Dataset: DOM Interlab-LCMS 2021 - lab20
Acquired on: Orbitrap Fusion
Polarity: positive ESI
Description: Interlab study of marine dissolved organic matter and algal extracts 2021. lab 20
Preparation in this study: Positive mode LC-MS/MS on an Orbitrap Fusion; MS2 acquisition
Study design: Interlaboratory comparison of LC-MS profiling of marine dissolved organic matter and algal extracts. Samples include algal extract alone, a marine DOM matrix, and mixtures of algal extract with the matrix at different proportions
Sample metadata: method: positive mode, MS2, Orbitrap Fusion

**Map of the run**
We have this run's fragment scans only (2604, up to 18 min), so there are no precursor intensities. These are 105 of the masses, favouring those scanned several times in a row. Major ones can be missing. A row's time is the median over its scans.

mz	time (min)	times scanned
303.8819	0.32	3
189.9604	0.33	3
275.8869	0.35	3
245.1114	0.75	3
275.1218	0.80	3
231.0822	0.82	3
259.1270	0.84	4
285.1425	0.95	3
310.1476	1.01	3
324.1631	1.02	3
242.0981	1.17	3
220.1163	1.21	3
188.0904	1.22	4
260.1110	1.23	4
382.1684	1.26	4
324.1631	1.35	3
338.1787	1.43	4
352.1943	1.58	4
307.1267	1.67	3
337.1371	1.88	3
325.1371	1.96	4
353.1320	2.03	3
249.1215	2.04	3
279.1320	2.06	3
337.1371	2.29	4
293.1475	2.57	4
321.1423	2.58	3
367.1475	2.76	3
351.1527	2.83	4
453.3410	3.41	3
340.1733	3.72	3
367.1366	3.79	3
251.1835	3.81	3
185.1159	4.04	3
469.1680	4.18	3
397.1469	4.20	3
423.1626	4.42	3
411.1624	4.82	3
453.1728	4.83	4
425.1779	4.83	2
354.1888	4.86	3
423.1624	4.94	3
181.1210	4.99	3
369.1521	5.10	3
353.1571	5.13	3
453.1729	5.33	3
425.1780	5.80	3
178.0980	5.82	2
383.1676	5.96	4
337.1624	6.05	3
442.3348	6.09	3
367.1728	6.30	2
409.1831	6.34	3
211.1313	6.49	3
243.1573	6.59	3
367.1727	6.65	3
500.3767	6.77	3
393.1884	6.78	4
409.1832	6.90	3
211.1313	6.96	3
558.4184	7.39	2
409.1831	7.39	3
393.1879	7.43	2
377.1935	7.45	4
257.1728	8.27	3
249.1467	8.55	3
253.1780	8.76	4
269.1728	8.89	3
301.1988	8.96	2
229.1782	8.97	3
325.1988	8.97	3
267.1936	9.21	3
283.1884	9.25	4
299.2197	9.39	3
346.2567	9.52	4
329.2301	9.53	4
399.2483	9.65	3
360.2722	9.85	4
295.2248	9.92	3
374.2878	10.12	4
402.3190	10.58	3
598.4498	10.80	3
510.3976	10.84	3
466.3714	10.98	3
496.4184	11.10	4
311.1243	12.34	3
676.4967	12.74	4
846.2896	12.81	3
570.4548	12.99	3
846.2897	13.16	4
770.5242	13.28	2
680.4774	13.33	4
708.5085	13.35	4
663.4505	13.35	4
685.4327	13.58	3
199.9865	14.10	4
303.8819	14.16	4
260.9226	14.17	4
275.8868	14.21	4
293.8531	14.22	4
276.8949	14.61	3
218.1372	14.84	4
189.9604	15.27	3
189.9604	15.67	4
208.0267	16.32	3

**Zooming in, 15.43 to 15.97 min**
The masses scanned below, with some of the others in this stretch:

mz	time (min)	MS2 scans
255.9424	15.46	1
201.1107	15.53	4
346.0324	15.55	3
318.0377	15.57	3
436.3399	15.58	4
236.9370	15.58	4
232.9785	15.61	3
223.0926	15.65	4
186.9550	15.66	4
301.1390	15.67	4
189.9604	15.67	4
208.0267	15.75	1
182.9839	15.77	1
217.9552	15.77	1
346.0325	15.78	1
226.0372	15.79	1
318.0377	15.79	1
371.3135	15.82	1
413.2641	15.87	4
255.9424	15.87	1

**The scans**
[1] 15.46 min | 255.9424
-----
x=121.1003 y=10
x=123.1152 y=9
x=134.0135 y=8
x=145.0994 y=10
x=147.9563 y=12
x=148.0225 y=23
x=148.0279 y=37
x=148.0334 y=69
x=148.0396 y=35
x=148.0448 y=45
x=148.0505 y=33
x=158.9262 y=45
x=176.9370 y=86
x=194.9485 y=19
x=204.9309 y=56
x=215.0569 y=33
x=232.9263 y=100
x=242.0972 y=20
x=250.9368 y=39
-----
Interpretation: Likely inorganic or metal-containing ion. Estimated probability 0.80.

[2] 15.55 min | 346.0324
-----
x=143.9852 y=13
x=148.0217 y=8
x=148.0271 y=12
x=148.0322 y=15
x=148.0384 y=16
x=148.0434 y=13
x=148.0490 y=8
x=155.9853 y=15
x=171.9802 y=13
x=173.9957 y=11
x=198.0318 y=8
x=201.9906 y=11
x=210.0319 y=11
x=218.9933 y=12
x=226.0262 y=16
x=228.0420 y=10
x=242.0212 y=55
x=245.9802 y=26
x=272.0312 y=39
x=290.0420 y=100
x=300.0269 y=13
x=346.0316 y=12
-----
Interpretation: Likely iron adduct ion: FeC12H18O8+. Estimated probability 0.87.

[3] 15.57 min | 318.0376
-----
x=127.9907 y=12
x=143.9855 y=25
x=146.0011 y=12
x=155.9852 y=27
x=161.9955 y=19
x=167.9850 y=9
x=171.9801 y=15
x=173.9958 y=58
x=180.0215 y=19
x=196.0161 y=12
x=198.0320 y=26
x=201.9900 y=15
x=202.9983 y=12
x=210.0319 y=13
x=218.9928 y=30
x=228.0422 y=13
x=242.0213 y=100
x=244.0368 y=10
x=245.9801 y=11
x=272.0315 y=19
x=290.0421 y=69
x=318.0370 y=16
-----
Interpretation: Likely iron adduct ion: FeC11H18O7+. Estimated probability 0.90.

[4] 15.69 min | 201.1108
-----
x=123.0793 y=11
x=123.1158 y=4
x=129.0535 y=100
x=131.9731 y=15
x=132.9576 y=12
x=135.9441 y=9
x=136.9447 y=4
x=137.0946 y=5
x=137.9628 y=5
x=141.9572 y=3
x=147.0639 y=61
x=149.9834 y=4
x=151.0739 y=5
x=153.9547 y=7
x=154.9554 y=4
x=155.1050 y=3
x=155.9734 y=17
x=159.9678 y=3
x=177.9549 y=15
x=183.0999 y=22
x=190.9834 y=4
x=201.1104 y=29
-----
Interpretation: C10H17O4+; most likely C10H16O4 as [M+H]+. No structure assigned. Estimated probability 0.86.
Assigned peaks: 123.0793 = C8H11O+ (loss of C2H6O3); 129.0535 = C6H9O3+ (loss of C4H8O); 137.0946 = C9H13O+ (loss of CH2O2 + H2O); 147.0639 = C6H11O4+ (loss of C4H6); 151.0739 = C9H11O2+; 183.0999 = C10H15O3+ (loss of H2O); 201.1104 = C10H17O4+ (precursor)

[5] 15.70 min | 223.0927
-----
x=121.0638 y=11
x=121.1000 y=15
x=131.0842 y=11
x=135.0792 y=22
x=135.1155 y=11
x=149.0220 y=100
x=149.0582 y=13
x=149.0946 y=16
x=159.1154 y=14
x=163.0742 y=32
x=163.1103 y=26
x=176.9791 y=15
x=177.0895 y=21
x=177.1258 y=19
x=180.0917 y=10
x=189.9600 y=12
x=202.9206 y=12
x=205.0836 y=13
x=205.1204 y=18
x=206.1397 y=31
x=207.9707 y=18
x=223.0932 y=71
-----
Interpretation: Ion formula C10H16NaO4+; adduct and structure open. Another ion of the same compound would help confirm this.

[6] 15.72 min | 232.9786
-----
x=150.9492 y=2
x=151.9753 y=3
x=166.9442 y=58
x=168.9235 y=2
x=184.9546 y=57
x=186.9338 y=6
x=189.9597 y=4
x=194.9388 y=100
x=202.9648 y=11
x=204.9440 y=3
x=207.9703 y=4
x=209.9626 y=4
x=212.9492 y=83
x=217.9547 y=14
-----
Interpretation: Likely inorganic or metal-containing ion. Estimated probability 0.80.

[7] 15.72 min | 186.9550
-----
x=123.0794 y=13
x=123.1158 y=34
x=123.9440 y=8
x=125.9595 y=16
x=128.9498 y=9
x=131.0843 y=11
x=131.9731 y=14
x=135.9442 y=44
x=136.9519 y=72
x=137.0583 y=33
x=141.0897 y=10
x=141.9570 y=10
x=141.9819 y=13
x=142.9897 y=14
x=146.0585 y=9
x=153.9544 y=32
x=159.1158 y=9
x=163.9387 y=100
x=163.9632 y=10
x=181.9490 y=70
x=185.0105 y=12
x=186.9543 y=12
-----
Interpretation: Likely inorganic or metal-containing ion. Estimated probability 0.80.

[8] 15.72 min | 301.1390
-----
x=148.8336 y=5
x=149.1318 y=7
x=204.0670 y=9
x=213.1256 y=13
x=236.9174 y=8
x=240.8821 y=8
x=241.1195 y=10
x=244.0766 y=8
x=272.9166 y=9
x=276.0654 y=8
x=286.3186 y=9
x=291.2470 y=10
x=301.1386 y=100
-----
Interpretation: Tentative composition C16H22NaO4+.

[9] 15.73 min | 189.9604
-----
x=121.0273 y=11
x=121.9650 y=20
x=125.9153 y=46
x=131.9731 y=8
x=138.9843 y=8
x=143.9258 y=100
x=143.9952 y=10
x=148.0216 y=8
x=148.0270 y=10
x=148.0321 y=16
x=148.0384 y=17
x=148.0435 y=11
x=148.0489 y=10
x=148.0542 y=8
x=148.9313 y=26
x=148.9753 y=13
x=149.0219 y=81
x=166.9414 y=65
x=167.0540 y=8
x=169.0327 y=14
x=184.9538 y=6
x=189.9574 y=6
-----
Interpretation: Likely inorganic or metal-containing ion. Estimated probability 0.80.

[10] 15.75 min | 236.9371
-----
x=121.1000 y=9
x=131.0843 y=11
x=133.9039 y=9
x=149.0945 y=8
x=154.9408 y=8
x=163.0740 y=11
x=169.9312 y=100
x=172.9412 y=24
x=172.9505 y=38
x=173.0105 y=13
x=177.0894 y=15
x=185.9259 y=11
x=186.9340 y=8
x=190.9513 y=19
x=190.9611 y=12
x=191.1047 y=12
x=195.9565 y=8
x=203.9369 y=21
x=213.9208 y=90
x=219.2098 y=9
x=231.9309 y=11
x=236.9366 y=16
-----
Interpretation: Likely inorganic or metal-containing ion. Estimated probability 0.80.

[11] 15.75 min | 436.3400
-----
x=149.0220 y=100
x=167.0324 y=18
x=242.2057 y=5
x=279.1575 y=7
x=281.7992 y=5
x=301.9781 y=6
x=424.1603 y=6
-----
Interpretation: C26H46NO4+; most likely C26H42O4 as [M+NH4]+. No structure assigned. Estimated probability 0.81.
Assigned peaks: 149.0220 = C8H5O3+; 167.0324 = C8H7O4+; 279.1575 = C16H23O4+ (loss of C10H23N)
Ranked candidates for C26H42O4 [M+NH4]+: Dinonyl phthalate, CCCCCCCCCOC(=O)c1ccccc1C(=O)OCCCCCCCCC, p=0.10; dinonan-2-yl benzene-1,3-dicarboxylate, CCCCCCCC(C)OC(=O)c1cccc(C(=O)OC(C)CCCCCCC)c1, p=0.03; Di(2,6-dimethyl-4-heptyl) phthalate, CC(C)CC(CC(C)C)OC(=O)c1ccccc1C(=O)OC(CC(C)C)CC(C)C, p=0.03; other, p=0.84

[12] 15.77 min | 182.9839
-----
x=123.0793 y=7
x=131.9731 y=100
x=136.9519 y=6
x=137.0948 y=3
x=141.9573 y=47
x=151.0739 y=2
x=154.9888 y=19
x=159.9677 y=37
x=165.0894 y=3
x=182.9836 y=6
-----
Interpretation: Likely inorganic or metal-containing ion. Estimated probability 0.80.

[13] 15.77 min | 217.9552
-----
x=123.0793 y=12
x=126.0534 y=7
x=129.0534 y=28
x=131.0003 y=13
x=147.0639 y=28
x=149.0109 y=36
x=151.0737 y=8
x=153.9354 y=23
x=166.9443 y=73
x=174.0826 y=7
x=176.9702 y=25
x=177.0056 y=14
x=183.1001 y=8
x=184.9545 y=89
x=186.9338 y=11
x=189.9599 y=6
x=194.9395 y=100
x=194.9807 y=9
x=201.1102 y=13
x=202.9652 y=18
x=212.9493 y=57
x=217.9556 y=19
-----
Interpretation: Likely inorganic or metal-containing ion. Estimated probability 0.80.

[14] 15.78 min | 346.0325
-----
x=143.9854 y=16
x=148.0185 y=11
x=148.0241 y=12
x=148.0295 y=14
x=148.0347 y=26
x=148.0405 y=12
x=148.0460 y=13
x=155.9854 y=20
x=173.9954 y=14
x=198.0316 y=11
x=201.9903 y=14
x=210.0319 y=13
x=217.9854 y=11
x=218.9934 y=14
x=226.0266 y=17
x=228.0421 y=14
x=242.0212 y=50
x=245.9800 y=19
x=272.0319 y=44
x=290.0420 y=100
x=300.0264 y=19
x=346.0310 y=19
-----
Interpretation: Likely iron adduct ion: FeC12H18O8+. Estimated probability 0.87.

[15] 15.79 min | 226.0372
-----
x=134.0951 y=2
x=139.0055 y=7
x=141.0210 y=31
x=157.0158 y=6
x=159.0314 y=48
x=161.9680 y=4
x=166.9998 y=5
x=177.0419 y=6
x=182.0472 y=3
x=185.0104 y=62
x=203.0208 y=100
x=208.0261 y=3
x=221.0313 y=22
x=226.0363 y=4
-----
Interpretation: Likely calcium adduct ion: CaC8H12NO4+. Estimated probability 0.88.

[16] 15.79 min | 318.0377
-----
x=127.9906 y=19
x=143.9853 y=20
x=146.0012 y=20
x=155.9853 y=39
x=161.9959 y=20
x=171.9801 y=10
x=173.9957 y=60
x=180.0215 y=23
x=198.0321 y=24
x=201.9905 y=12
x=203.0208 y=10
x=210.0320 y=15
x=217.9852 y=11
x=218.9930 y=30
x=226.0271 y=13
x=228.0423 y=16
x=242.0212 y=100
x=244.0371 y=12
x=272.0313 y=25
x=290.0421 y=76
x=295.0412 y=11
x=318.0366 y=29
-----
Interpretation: Likely iron adduct ion: FeC11H18O7+. Estimated probability 0.90.

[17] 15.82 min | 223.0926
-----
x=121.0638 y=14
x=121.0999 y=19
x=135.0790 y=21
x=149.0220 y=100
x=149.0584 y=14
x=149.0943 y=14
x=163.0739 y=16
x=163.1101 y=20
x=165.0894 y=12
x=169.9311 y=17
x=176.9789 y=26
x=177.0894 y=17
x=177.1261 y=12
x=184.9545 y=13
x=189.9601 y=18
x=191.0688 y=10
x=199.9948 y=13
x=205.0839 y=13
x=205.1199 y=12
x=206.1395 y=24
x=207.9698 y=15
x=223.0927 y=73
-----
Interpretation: Ion formula C10H16NaO4+; adduct and structure open. Another ion of the same compound would help confirm this.

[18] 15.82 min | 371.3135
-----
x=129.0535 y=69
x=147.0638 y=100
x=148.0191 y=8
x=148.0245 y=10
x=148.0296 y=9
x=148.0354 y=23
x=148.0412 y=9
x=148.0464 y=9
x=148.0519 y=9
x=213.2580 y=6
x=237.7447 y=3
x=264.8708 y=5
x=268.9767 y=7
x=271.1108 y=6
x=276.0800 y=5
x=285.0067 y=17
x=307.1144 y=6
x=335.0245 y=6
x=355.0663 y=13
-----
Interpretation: Likely Di(2-ethylhexyl) adipate, CCCCC(CC)COC(=O)CCCCC(=O)OCC(CC)CCCC (C22H42O4, [M+H]+). Estimated probability 0.81. Likely class: Fatty Acyls.
Assigned peaks: 129.0535 = C6H9O3+; 147.0638 = C6H11O4+
Ranked candidates for C22H42O4 [M+H]+: Di(2-ethylhexyl) adipate, CCCCC(CC)COC(=O)CCCCC(=O)OCC(CC)CCCC, p=0.81; other, p=0.19

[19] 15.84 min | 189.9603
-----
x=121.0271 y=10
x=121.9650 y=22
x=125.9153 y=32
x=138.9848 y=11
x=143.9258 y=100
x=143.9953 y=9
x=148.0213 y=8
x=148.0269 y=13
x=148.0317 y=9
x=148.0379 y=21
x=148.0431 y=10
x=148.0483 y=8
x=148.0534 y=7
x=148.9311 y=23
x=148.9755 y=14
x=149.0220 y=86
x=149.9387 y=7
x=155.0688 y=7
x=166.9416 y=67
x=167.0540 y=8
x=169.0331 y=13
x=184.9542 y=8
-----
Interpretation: Likely inorganic or metal-containing ion. Estimated probability 0.80.

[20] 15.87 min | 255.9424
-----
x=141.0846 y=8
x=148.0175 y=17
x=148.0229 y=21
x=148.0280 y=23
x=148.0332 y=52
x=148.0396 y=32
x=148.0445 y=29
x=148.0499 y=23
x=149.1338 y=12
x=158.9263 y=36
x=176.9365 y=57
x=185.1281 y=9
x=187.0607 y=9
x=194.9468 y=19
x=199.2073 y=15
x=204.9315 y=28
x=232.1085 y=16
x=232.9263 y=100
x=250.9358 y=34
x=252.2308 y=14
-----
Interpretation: Likely inorganic or metal-containing ion. Estimated probability 0.80.

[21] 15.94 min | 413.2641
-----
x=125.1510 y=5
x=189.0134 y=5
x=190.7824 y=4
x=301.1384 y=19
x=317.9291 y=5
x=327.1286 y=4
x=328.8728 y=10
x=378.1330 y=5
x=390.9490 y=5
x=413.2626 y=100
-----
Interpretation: [M+Na]+ of C24H38O4; a weak lead is Dioctyl Phthalate, CCCCCCCCOC(=O)c1ccccc1C(=O)OCCCCCCCC or something close to it.

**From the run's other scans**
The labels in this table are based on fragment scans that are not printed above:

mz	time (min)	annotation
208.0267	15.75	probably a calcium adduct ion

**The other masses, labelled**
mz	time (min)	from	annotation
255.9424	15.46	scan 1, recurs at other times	probably an inorganic or metal-containing ion (perhaps background, or a peak's tail)
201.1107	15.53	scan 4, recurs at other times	probably C10H16O4 [M+H]+ (perhaps background, or a peak's tail)
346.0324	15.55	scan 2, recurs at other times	probably an iron adduct ion (perhaps background, or a peak's tail)
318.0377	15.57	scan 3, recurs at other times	probably an iron adduct ion (perhaps background, or a peak's tail)
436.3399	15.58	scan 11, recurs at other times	probably C26H42O4 [M+NH4]+ (perhaps background, or a peak's tail)
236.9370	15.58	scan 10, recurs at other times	probably an inorganic or metal-containing ion (perhaps background, or a peak's tail)
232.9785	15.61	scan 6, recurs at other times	probably an inorganic or metal-containing ion (perhaps background, or a peak's tail)
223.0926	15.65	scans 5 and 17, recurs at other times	probably C10H16NaO4+ (perhaps background, or a peak's tail)
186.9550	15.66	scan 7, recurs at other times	probably an inorganic or metal-containing ion (perhaps background, or a peak's tail)
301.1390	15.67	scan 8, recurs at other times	tentatively C16H22NaO4+ (perhaps background, or a peak's tail)
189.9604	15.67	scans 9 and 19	probably an inorganic or metal-containing ion
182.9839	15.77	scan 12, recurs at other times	probably an inorganic or metal-containing ion (perhaps background, or a peak's tail)
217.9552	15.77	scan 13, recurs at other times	probably an inorganic or metal-containing ion (perhaps background, or a peak's tail)
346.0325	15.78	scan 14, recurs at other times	probably an iron adduct ion (perhaps background, or a peak's tail)
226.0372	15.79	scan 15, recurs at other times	probably a calcium adduct ion (perhaps background, or a peak's tail)
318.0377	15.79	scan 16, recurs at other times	probably an iron adduct ion (perhaps background, or a peak's tail)
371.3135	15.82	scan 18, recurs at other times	likely Di(2-ethylhexyl) adipate, C22H42O4 [M+H]+, usually a lab contaminant (perhaps background, or a peak's tail)
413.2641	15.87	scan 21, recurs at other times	tentatively Dioctyl Phthalate or an isomer, C24H38O4 [M+Na]+, usually a lab contaminant (perhaps background, or a peak's tail)
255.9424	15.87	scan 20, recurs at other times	probably an inorganic or metal-containing ion (perhaps background, or a peak's tail)